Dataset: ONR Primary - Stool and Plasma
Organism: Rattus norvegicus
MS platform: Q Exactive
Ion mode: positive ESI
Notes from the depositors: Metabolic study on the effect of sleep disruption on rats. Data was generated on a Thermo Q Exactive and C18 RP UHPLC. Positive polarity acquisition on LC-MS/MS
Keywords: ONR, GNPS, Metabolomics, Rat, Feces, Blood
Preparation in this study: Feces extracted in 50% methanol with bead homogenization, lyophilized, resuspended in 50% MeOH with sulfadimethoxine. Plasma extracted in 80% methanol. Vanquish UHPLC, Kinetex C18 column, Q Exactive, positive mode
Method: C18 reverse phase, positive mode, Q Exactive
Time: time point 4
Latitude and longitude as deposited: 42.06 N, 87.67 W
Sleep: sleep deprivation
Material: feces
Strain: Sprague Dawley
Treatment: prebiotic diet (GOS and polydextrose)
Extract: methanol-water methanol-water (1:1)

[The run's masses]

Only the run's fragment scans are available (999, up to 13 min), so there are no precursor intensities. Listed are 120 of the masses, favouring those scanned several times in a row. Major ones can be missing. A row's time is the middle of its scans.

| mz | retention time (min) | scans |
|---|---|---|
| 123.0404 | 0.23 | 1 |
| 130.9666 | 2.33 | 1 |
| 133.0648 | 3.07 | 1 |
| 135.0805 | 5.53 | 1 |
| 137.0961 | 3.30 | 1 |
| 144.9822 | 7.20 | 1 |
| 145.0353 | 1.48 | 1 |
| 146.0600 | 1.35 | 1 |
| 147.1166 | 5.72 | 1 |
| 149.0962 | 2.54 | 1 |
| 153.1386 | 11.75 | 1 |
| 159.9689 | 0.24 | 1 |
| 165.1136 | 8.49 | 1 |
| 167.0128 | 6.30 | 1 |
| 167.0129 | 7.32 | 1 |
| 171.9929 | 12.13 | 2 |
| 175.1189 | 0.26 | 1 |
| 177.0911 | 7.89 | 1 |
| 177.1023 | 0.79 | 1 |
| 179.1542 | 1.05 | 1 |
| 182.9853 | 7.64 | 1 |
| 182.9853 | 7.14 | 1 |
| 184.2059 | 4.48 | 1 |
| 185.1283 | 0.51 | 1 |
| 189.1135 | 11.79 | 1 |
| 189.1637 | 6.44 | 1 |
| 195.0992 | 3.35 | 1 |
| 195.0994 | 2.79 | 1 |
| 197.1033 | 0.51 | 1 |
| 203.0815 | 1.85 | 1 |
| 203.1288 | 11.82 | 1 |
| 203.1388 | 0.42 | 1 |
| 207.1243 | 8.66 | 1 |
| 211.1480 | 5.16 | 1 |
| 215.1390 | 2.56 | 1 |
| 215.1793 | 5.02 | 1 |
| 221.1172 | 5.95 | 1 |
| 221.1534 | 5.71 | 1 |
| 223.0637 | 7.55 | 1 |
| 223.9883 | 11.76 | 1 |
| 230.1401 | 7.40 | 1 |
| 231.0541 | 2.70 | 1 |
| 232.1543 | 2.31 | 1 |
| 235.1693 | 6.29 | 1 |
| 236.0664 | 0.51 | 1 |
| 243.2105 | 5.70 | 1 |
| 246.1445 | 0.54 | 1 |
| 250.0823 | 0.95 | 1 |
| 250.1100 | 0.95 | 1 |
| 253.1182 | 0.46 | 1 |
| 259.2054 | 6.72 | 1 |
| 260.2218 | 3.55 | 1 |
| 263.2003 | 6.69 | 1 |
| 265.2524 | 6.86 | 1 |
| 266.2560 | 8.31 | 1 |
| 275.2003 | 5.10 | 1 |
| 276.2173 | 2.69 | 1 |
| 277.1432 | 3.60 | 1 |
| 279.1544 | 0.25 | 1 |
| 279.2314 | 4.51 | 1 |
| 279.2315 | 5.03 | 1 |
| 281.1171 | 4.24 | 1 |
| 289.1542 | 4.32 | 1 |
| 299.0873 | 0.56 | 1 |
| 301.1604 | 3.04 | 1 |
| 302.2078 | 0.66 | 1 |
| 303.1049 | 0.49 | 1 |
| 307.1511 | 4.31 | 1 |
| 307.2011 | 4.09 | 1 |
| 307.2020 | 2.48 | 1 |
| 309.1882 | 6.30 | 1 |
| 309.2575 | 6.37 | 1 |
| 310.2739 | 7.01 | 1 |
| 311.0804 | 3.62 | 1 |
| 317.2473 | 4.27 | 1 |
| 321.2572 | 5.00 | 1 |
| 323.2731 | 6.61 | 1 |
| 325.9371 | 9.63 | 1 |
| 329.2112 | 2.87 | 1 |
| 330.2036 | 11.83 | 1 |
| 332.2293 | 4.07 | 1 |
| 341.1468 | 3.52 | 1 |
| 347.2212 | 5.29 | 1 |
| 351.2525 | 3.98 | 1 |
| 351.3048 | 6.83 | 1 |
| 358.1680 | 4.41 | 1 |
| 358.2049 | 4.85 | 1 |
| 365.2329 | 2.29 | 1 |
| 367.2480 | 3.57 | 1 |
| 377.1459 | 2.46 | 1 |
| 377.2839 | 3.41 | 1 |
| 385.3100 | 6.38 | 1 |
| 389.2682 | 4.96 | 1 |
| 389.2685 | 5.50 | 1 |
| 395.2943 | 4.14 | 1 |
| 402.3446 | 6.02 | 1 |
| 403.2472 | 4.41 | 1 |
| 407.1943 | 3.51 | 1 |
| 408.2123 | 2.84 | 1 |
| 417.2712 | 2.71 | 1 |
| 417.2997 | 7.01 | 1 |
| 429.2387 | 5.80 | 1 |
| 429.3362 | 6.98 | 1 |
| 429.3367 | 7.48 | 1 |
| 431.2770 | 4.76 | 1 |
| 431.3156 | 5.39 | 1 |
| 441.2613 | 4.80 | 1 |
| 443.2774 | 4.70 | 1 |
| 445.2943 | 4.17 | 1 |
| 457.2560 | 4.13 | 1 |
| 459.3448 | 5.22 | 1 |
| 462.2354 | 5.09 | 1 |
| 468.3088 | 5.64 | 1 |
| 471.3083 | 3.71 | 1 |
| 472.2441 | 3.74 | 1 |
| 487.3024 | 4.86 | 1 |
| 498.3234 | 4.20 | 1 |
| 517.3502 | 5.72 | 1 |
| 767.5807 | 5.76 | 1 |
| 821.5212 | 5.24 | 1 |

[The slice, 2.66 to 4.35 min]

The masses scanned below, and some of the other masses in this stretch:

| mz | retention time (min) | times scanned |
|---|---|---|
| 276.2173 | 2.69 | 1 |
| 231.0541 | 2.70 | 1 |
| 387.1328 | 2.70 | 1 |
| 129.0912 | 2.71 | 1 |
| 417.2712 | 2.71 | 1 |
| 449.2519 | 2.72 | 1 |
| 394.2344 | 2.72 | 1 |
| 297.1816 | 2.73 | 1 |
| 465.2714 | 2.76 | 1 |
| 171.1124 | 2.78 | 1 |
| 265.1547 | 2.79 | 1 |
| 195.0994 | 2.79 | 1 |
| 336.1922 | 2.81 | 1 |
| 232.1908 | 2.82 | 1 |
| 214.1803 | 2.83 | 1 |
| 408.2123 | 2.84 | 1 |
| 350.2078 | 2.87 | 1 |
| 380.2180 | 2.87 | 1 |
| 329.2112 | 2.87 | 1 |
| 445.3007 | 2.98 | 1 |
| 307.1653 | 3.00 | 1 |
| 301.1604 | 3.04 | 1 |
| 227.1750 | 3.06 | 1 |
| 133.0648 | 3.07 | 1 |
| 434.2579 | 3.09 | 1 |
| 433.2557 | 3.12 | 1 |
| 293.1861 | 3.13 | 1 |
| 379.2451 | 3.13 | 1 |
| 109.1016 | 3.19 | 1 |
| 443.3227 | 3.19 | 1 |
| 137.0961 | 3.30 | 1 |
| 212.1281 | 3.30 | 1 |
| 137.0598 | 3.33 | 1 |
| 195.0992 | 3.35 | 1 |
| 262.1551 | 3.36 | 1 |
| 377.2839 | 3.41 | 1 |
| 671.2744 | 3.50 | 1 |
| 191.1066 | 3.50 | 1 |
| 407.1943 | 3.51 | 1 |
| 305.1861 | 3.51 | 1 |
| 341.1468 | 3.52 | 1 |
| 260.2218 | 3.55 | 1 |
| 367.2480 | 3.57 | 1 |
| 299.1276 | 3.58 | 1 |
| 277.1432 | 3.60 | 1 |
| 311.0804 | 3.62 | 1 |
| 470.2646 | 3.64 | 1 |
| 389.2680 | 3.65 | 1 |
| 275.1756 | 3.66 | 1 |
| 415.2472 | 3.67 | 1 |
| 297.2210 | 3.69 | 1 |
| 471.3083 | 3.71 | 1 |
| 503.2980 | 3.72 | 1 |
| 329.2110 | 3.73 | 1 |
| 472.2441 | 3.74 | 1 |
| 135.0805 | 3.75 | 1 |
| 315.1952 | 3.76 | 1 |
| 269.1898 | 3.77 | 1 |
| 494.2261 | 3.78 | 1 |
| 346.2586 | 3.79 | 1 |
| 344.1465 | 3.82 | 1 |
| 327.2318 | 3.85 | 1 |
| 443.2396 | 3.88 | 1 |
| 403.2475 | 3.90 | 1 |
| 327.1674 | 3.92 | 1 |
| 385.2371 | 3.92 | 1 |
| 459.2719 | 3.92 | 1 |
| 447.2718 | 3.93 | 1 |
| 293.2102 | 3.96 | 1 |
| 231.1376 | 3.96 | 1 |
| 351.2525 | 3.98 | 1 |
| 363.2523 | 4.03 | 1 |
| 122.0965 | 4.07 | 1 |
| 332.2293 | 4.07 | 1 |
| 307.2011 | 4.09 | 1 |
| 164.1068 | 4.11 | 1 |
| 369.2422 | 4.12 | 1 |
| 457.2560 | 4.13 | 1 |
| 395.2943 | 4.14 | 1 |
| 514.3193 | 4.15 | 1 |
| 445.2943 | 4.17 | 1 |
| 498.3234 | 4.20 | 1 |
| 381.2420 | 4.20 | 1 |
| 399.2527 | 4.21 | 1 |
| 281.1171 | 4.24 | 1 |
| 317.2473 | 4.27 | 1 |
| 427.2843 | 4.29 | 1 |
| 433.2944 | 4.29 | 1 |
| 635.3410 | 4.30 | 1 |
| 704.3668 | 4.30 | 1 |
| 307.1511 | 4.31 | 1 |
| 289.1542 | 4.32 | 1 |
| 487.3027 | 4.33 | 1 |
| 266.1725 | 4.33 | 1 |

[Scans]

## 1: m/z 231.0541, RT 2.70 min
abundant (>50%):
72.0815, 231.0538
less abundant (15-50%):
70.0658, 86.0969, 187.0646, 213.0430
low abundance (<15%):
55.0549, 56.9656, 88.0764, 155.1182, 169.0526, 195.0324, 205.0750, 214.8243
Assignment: Reads as metal adduct ion. A better scan would help confirm this. Estimated probability 0.93.

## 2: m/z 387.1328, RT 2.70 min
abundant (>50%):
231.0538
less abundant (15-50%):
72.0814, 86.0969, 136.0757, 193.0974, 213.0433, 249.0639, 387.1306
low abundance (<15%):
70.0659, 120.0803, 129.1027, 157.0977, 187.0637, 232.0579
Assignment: By mass alone: 157.0977 C7H13N2O2+, 136.0757 C8H10NO+, 129.1027 C6H13N2O+, 86.0969 C5H12N+, 72.0814 C4H10N+. Commonly read as 136.0757 (tyrosine immonium), 86.0969 (leucine or isoleucine immonium), though other structures fit.

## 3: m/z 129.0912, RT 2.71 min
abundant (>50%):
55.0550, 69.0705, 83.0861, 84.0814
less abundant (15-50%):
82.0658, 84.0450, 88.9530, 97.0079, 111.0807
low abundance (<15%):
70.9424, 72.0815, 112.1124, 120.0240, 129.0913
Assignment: Losses from the precursor: H2O to 111.0807, CH2O2 to 83.0861, C2H4O2 to 69.0705. By mass alone: 111.0807 C7H11O+, 84.0814 C5H10N+, 84.0450 C4H6NO+, 83.0861 C6H11+, 69.0705 C5H9+. Commonly read as 84.0814 (lysine or pipecolate immonium), 84.0450 (glutamate or glutamine fragment), though other structures fit.

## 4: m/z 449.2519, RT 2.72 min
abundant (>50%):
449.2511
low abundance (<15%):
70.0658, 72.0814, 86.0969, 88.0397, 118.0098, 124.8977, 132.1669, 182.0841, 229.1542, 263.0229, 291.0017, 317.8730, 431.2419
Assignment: Ranked ion formulas (unconfirmed): C24H34N4NaO3+, score 0.10. Losses from the precursor: H2O to 431.2419. By mass alone: 88.0397 C3H6NO2+, 86.0969 C5H12N+, 72.0814 C4H10N+, 70.0658 C4H8N+. Commonly read as 86.0969 (leucine or isoleucine immonium), 70.0658 (proline immonium), though other structures fit.

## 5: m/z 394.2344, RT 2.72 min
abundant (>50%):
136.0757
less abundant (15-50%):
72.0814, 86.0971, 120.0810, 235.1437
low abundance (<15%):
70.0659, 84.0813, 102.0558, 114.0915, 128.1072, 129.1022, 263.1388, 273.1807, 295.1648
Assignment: Peaks explained: 235.1437 C13H19N2O2+, 136.0757 C8H10NO+, 128.1072 C7H14NO+, 120.0810 C8H10N+, 86.0971 C5H12N+, 72.0814 C4H10N+. Likely formula C20H31N3O5 ([M+H]+, ion C20H32N3O5+). Estimated probability 0.96.
Ranked candidates for C20H31N3O5 [M+H]+: Tyr-Val-Leu, CC(C)CC(NC(=O)C(NC(=O)C(N)Cc1ccc(O)cc1)C(C)C)C(=O)O 7% | Val-Tyr-Ile, CCC(C)C(NC(=O)C(Cc1ccc(O)cc1)NC(=O)C(N)C(C)C)C(=O)O 3% | other 90%

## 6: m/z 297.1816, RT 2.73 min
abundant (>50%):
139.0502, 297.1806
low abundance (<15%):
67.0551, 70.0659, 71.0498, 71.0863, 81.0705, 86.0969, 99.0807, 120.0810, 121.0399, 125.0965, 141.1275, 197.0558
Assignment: Best ion formula, uncertain: C15H25N2O4+. Possibly formed in the source. Estimated probability 0.52.

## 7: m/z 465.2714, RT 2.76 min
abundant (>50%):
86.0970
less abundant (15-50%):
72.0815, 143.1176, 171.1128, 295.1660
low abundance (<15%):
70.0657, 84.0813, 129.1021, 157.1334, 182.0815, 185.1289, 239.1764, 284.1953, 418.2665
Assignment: Fragment formulas: 295.1660 C15H23N2O4+, 182.0815 C9H12NO3+, 171.1128 C8H15N2O2+, 143.1176 C7H15N2O+, 86.0970 C5H12N+, 72.0815 C4H10N+. Likely formula C23H36N4O6 ([M+H]+, ion C23H37N4O6+). Estimated probability 0.97. Class: Polypeptides.

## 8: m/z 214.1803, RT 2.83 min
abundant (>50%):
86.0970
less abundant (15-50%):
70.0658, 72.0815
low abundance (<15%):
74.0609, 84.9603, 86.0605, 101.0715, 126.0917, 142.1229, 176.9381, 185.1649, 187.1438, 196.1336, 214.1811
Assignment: The ion is C12H24NO2+. Estimated probability 0.97.

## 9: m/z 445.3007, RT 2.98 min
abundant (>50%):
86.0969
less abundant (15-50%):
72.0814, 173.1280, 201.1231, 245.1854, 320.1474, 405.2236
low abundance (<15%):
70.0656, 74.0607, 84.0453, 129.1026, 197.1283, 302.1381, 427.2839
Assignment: Likely formula C21H40N4O6 ([M+H]+, ion C21H41N4O6+). A better scan would help confirm this. Estimated probability 0.83.

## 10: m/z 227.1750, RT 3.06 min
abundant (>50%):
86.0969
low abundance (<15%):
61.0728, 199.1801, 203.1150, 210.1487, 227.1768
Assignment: Peaks explained: 210.1487 C12H20NO2+, 199.1801 C11H23N2O+, 86.0969 C5H12N+. The ion is C12H23N2O2+. Estimated probability 0.99.

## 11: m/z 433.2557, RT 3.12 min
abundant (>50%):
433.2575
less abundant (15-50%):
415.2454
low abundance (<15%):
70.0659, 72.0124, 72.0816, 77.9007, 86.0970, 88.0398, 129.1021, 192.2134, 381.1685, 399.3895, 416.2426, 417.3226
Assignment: Ranked ion formulas (unconfirmed): C21H33N6O4+, score 0.17; C20H37N2O8+, score 0.13. Losses from the precursor: H2O to 415.2454. By mass alone: 129.1021 C6H13N2O+, 88.0398 C3H6NO2+, 86.0970 C5H12N+. Commonly read as 86.0970 (leucine or isoleucine immonium), though other structures fit.

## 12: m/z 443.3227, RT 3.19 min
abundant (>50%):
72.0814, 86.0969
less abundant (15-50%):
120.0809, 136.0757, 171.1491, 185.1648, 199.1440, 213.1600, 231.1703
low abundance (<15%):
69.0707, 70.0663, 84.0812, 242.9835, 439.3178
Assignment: Likely formula C22H42N4O5 ([M+H]+, ion C22H43N4O5+). Estimated probability 0.97. Class: Polypeptides.

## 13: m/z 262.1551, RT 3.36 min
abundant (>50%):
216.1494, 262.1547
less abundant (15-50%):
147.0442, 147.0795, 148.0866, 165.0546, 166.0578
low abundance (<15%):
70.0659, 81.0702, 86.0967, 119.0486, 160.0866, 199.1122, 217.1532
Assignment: Likely formula C14H19N3O2 ([M+H]+, ion C14H20N3O2+). Estimated probability 0.95.

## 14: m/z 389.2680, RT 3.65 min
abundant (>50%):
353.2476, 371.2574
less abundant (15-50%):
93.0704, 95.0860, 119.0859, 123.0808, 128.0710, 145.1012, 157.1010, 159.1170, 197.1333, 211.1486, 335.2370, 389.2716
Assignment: The ion is C24H37O4+. Estimated probability 1.00. Class: Steroids and steroid derivatives.

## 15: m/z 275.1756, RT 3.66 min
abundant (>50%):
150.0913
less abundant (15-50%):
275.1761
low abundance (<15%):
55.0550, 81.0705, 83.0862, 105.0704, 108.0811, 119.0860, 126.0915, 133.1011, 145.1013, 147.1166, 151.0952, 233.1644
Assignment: Likely formula C16H22N2O2 ([M+H]+, ion C16H23N2O2+). Estimated probability 0.72.

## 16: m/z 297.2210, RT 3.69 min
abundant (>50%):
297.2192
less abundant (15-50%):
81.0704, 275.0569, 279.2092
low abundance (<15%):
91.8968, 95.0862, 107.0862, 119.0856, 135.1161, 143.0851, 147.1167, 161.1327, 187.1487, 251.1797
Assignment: Losses from the precursor: C2H6O to 251.1797. By mass alone: 147.1167 C11H15+, 119.0856 C9H11+, 107.0862 C8H11+, 95.0862 C7H11+, 81.0704 C6H9+.

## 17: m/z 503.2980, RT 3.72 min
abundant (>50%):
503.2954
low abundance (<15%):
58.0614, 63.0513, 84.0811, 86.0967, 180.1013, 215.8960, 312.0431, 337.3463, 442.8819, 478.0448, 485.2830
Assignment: By mass alone: 86.0967 C5H12N+, 84.0811 C5H10N+. Commonly read as 86.0967 (leucine or isoleucine immonium), 84.0811 (lysine or pipecolate immonium), though other structures fit.

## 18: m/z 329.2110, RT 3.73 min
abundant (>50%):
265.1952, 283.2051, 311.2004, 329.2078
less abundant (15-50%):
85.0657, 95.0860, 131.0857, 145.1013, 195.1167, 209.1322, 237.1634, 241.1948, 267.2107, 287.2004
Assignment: Losses from the precursor: H2O to 311.2004, C2H2O to 287.2004, CH2O2 to 283.2051, CH2O2 + H2O to 265.1952. By mass alone: 145.1013 C11H13+, 131.0857 C10H11+, 95.0860 C7H11+.

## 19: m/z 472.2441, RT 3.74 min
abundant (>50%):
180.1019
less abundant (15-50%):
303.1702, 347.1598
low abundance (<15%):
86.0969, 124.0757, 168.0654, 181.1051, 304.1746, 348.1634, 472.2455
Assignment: Ranked ion formulas (unconfirmed): C25H34N3O6+, score 0.51. The first would be C25H33N3O6 as [M+H]+. If C25H34N3O6+: peaks explained: 347.1598 C18H23N2O5+, 303.1702 C17H23N2O3+, 180.1019 C10H14NO2+.

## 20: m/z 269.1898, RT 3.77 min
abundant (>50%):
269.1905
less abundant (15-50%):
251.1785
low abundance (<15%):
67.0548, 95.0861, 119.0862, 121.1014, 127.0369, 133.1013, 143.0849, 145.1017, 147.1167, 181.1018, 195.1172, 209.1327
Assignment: Fragment formulas: 145.1017 C11H13+, 143.0849 C11H11+, 95.0861 C7H11+, 67.0548 C5H7+. Best ion formula, uncertain: C19H25O+. Estimated probability 0.75.
Ranked candidates for C19H24O [M+H]+: CC12C=CCC=C1C=CC1C2CCC2(C)C(=O)CCC12 13% | CC12CCC3C(C=CC4=CC=CCC43C)C1CCC2=O 7% | CC12C=CC=C1C1CC=C3CC(=O)CCC3(C)C1CC2 7% | CC12C=CCC1C1CC=C3C=CCCC3(C)C1C(=O)C2 6% | other 67%

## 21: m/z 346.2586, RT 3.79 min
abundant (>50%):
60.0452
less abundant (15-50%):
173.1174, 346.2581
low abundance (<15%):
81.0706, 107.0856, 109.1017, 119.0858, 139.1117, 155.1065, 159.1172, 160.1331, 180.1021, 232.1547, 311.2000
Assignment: By mass alone: 173.1174 C9H17O3+, 160.1331 C8H18NO2+.

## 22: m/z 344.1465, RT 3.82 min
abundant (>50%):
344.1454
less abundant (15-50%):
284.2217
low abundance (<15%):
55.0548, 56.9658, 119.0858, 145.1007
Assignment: By mass alone: 119.0858 C9H11+, 55.0548 C4H7+.

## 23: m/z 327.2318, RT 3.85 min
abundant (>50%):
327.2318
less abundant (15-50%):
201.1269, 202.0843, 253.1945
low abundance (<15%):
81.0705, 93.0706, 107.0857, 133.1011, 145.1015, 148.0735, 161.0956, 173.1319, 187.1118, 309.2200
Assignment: Assigned ions: 201.1269 C14H17O+, 107.0857 C8H11+, 81.0705 C6H9+. The ion is C22H31O2+. Estimated probability 1.00.

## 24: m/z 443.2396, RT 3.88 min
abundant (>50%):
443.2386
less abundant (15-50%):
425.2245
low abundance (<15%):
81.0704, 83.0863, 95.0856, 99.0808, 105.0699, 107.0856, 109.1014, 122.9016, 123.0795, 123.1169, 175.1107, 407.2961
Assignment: By mass alone: 109.1014 C8H13+, 107.0856 C8H11+, 99.0808 C6H11O+, 95.0856 C7H11+, 81.0704 C6H9+.

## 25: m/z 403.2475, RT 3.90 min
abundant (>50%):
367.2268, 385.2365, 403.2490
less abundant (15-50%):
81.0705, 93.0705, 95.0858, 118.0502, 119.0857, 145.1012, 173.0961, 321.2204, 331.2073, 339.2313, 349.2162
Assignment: The ion is C24H35O5+. Estimated probability 1.00. Class: Steroids and steroid derivatives.

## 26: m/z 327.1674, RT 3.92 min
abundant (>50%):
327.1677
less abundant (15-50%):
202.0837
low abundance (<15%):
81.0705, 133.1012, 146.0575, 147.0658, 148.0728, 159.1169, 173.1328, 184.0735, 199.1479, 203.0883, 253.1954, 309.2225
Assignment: Best ion formula, uncertain: C17H24N2NaO3+. Estimated probability 0.69.

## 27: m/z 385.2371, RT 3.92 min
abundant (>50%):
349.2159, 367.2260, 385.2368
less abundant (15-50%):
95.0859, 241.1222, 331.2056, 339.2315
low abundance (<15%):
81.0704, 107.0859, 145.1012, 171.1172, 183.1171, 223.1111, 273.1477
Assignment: Assigned ions: 349.2159 C24H29O2+, 339.2315 C23H31O2+, 241.1222 C16H17O2+, 95.0859 C7H11+. The ion is C24H33O4+. Estimated probability 1.00. Class: Steroids and steroid derivatives.
Ranked candidates for C24H34O5 [M+H-H2O]+: Dehydrocholic acid, CC(CCC(=O)O)C1CCC2C3C(=O)CC4CC(=O)CCC4(C)C3CC(=O)C12C 19% | CC(CCC(=O)O)C1CCC2C3CC(=O)C4CC(=O)CCC4(C)C3CC(=O)C12C 7% | other 74%

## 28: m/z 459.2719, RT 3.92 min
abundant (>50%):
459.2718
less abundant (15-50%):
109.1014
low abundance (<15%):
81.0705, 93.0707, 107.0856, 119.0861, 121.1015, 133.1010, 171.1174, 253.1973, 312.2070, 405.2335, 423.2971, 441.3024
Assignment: Best ion formula, uncertain: C25H40NaO6+. Estimated probability 0.75.

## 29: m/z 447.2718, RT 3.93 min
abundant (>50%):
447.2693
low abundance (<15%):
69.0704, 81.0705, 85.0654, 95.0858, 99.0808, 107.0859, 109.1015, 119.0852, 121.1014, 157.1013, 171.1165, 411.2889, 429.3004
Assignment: By mass alone: 109.1015 C8H13+, 107.0859 C8H11+, 95.0858 C7H11+, 81.0705 C6H9+, 69.0704 C5H9+.

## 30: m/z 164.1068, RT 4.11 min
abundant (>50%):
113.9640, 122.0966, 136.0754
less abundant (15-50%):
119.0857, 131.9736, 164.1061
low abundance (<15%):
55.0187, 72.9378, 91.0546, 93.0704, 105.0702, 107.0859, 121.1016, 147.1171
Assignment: Assigned product ions: 136.0754 C8H10NO+, 122.0966 C8H12N+, 119.0857 C9H11+, 107.0859 C8H11+. The ion is C10H14NO+. Estimated probability 1.00.

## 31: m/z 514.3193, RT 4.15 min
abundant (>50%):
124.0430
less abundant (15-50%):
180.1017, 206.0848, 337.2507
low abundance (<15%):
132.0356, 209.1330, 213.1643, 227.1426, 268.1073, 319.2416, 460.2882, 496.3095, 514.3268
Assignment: Likely formula C27H47NO6S ([M+H]+, ion C27H48NO6S+). Estimated probability 0.96. Class: Steroids and steroid derivatives.
Ranked candidates for C27H47NO6S [M+H]+: CC(CCC(=O)NCCS(C)(=O)=O)C1CCC2C3C(O)CC4CC(O)CCC4(C)C3CC(O)C12C 17% | CC(CCC(=O)NCCS(C)(=O)=O)C1CCC2C3C(O)C(O)C4CC(O)CCC4(C)C3CCC12C (in silico) 4% | other 79%

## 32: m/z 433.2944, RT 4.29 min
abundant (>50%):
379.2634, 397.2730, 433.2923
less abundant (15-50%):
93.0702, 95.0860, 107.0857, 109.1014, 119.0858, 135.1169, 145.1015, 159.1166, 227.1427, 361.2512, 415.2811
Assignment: Losses from the precursor: 3 H2O to 379.2634. By mass alone: 159.1166 C12H15+, 109.1014 C8H13+, 107.0857 C8H11+, 95.0860 C7H11+, 93.0702 C7H9+.

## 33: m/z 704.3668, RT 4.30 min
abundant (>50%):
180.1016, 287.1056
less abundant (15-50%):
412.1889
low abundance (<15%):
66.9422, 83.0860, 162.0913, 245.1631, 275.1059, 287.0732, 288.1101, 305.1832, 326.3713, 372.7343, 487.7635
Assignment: Ranked ion formulas (unconfirmed): C41H51N3NaO6+, score 0.10.

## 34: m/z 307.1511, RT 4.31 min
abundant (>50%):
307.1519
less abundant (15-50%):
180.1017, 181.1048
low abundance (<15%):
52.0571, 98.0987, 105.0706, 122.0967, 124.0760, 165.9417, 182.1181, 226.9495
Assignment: Best ion formula, uncertain: C15H24NaO5+. Another ion of the same compound would help confirm this.

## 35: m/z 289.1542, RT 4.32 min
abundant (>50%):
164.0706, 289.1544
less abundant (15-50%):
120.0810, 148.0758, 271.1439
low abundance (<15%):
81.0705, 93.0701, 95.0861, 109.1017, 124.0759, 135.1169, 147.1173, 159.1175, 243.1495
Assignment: Assigned product ions: 271.1439 C16H19N2O2+, 164.0706 C9H10NO2+. The ion is C16H21N2O3+. Estimated probability 0.97.

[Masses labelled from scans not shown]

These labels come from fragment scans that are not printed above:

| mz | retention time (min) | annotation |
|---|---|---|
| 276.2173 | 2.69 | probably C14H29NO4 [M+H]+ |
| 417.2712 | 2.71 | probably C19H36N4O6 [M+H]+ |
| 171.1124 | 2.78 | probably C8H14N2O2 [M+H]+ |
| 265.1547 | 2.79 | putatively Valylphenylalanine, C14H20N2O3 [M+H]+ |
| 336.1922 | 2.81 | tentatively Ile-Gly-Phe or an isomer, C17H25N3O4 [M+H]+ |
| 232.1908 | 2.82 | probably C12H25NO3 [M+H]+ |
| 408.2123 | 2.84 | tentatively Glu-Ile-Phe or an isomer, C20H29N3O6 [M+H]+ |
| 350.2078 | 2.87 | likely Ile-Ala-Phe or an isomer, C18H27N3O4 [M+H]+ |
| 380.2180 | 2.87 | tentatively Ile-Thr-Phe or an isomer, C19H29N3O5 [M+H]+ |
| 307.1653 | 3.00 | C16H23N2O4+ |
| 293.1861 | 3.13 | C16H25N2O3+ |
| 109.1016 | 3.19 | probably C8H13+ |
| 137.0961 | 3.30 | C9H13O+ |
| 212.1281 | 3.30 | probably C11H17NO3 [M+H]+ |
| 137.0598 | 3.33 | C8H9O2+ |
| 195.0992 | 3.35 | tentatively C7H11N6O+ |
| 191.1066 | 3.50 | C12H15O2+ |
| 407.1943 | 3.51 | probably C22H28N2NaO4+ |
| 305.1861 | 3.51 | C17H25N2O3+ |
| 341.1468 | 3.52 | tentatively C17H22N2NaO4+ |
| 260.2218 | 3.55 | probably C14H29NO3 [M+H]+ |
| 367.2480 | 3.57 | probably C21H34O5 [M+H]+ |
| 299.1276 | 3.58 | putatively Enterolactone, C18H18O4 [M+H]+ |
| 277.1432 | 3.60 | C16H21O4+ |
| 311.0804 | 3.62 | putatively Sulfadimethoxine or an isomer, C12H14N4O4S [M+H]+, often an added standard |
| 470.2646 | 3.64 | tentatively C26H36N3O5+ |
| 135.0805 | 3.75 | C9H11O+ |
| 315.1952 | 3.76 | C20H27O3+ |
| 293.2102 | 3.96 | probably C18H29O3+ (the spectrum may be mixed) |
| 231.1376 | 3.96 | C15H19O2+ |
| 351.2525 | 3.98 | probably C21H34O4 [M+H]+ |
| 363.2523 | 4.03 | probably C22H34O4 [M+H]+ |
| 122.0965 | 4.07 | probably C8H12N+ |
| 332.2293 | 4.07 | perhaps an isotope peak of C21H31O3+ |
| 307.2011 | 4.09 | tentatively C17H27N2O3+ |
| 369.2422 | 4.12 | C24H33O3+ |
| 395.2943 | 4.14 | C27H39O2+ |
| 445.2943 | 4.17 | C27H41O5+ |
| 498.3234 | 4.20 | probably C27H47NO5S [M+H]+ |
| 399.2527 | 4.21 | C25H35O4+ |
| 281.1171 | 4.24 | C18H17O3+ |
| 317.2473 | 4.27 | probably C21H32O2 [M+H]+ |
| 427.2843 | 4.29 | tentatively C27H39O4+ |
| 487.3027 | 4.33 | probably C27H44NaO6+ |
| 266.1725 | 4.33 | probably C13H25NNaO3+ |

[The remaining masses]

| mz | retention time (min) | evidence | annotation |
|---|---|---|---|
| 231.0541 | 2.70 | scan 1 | probably a metal adduct ion |
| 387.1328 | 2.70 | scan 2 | unassigned |
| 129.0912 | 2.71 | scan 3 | unassigned |
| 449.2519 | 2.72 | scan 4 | unassigned |
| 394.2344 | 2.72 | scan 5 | probably C20H31N3O5 [M+H]+ |
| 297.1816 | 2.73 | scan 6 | tentatively C15H25N2O4+ |
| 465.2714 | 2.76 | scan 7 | probably C23H36N4O6 [M+H]+ |
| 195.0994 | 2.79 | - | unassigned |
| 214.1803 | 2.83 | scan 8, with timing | probably [M+H-H2O]+ of the molecule that gives 232.1908 (C12H25NO3) |
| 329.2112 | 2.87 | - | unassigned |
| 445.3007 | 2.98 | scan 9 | probably C21H40N4O6 [M+H]+ |
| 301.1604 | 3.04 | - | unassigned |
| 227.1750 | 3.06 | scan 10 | C12H23N2O2+ |
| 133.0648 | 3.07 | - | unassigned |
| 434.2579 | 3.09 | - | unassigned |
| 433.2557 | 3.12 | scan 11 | unassigned |
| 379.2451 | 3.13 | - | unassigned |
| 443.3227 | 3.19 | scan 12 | probably C22H42N4O5 [M+H]+ |
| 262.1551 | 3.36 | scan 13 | probably C14H19N3O2 [M+H]+ |
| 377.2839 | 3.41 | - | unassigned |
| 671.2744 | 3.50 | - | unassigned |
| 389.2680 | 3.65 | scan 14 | C24H37O4+ |
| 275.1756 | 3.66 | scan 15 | probably C16H22N2O2 [M+H]+ |
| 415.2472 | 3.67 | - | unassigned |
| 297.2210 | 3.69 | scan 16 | unassigned |
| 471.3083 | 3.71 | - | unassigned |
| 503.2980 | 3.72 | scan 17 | unassigned |
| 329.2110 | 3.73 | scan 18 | unassigned |
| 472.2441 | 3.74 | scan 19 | unassigned |
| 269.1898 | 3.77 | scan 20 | tentatively C19H25O+ |
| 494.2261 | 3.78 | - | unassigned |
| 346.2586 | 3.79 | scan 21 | unassigned |
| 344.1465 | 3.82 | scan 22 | unassigned |
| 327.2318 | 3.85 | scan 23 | C22H31O2+ |
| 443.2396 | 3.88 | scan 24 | unassigned |
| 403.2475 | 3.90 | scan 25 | C24H35O5+ |
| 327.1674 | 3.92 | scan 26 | tentatively C17H24N2NaO3+ |
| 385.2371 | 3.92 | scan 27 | C24H33O4+ |
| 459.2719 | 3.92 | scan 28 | tentatively C25H40NaO6+ |
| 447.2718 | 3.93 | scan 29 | unassigned |
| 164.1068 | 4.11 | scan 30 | C10H14NO+ |
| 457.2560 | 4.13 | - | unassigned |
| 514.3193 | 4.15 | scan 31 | probably C27H47NO6S [M+H]+ |
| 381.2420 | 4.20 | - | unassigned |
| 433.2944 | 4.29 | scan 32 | unassigned |
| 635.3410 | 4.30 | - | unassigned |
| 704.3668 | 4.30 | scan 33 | unassigned |
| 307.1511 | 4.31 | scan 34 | tentatively C15H24NaO5+ |
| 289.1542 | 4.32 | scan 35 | C16H21N2O3+ |

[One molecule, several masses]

- At 2.82 min, 2 masses probably come from one molecule, C12H25NO3: 232.1908 [M+H]+ and 214.1803 [M+H-H2O]+.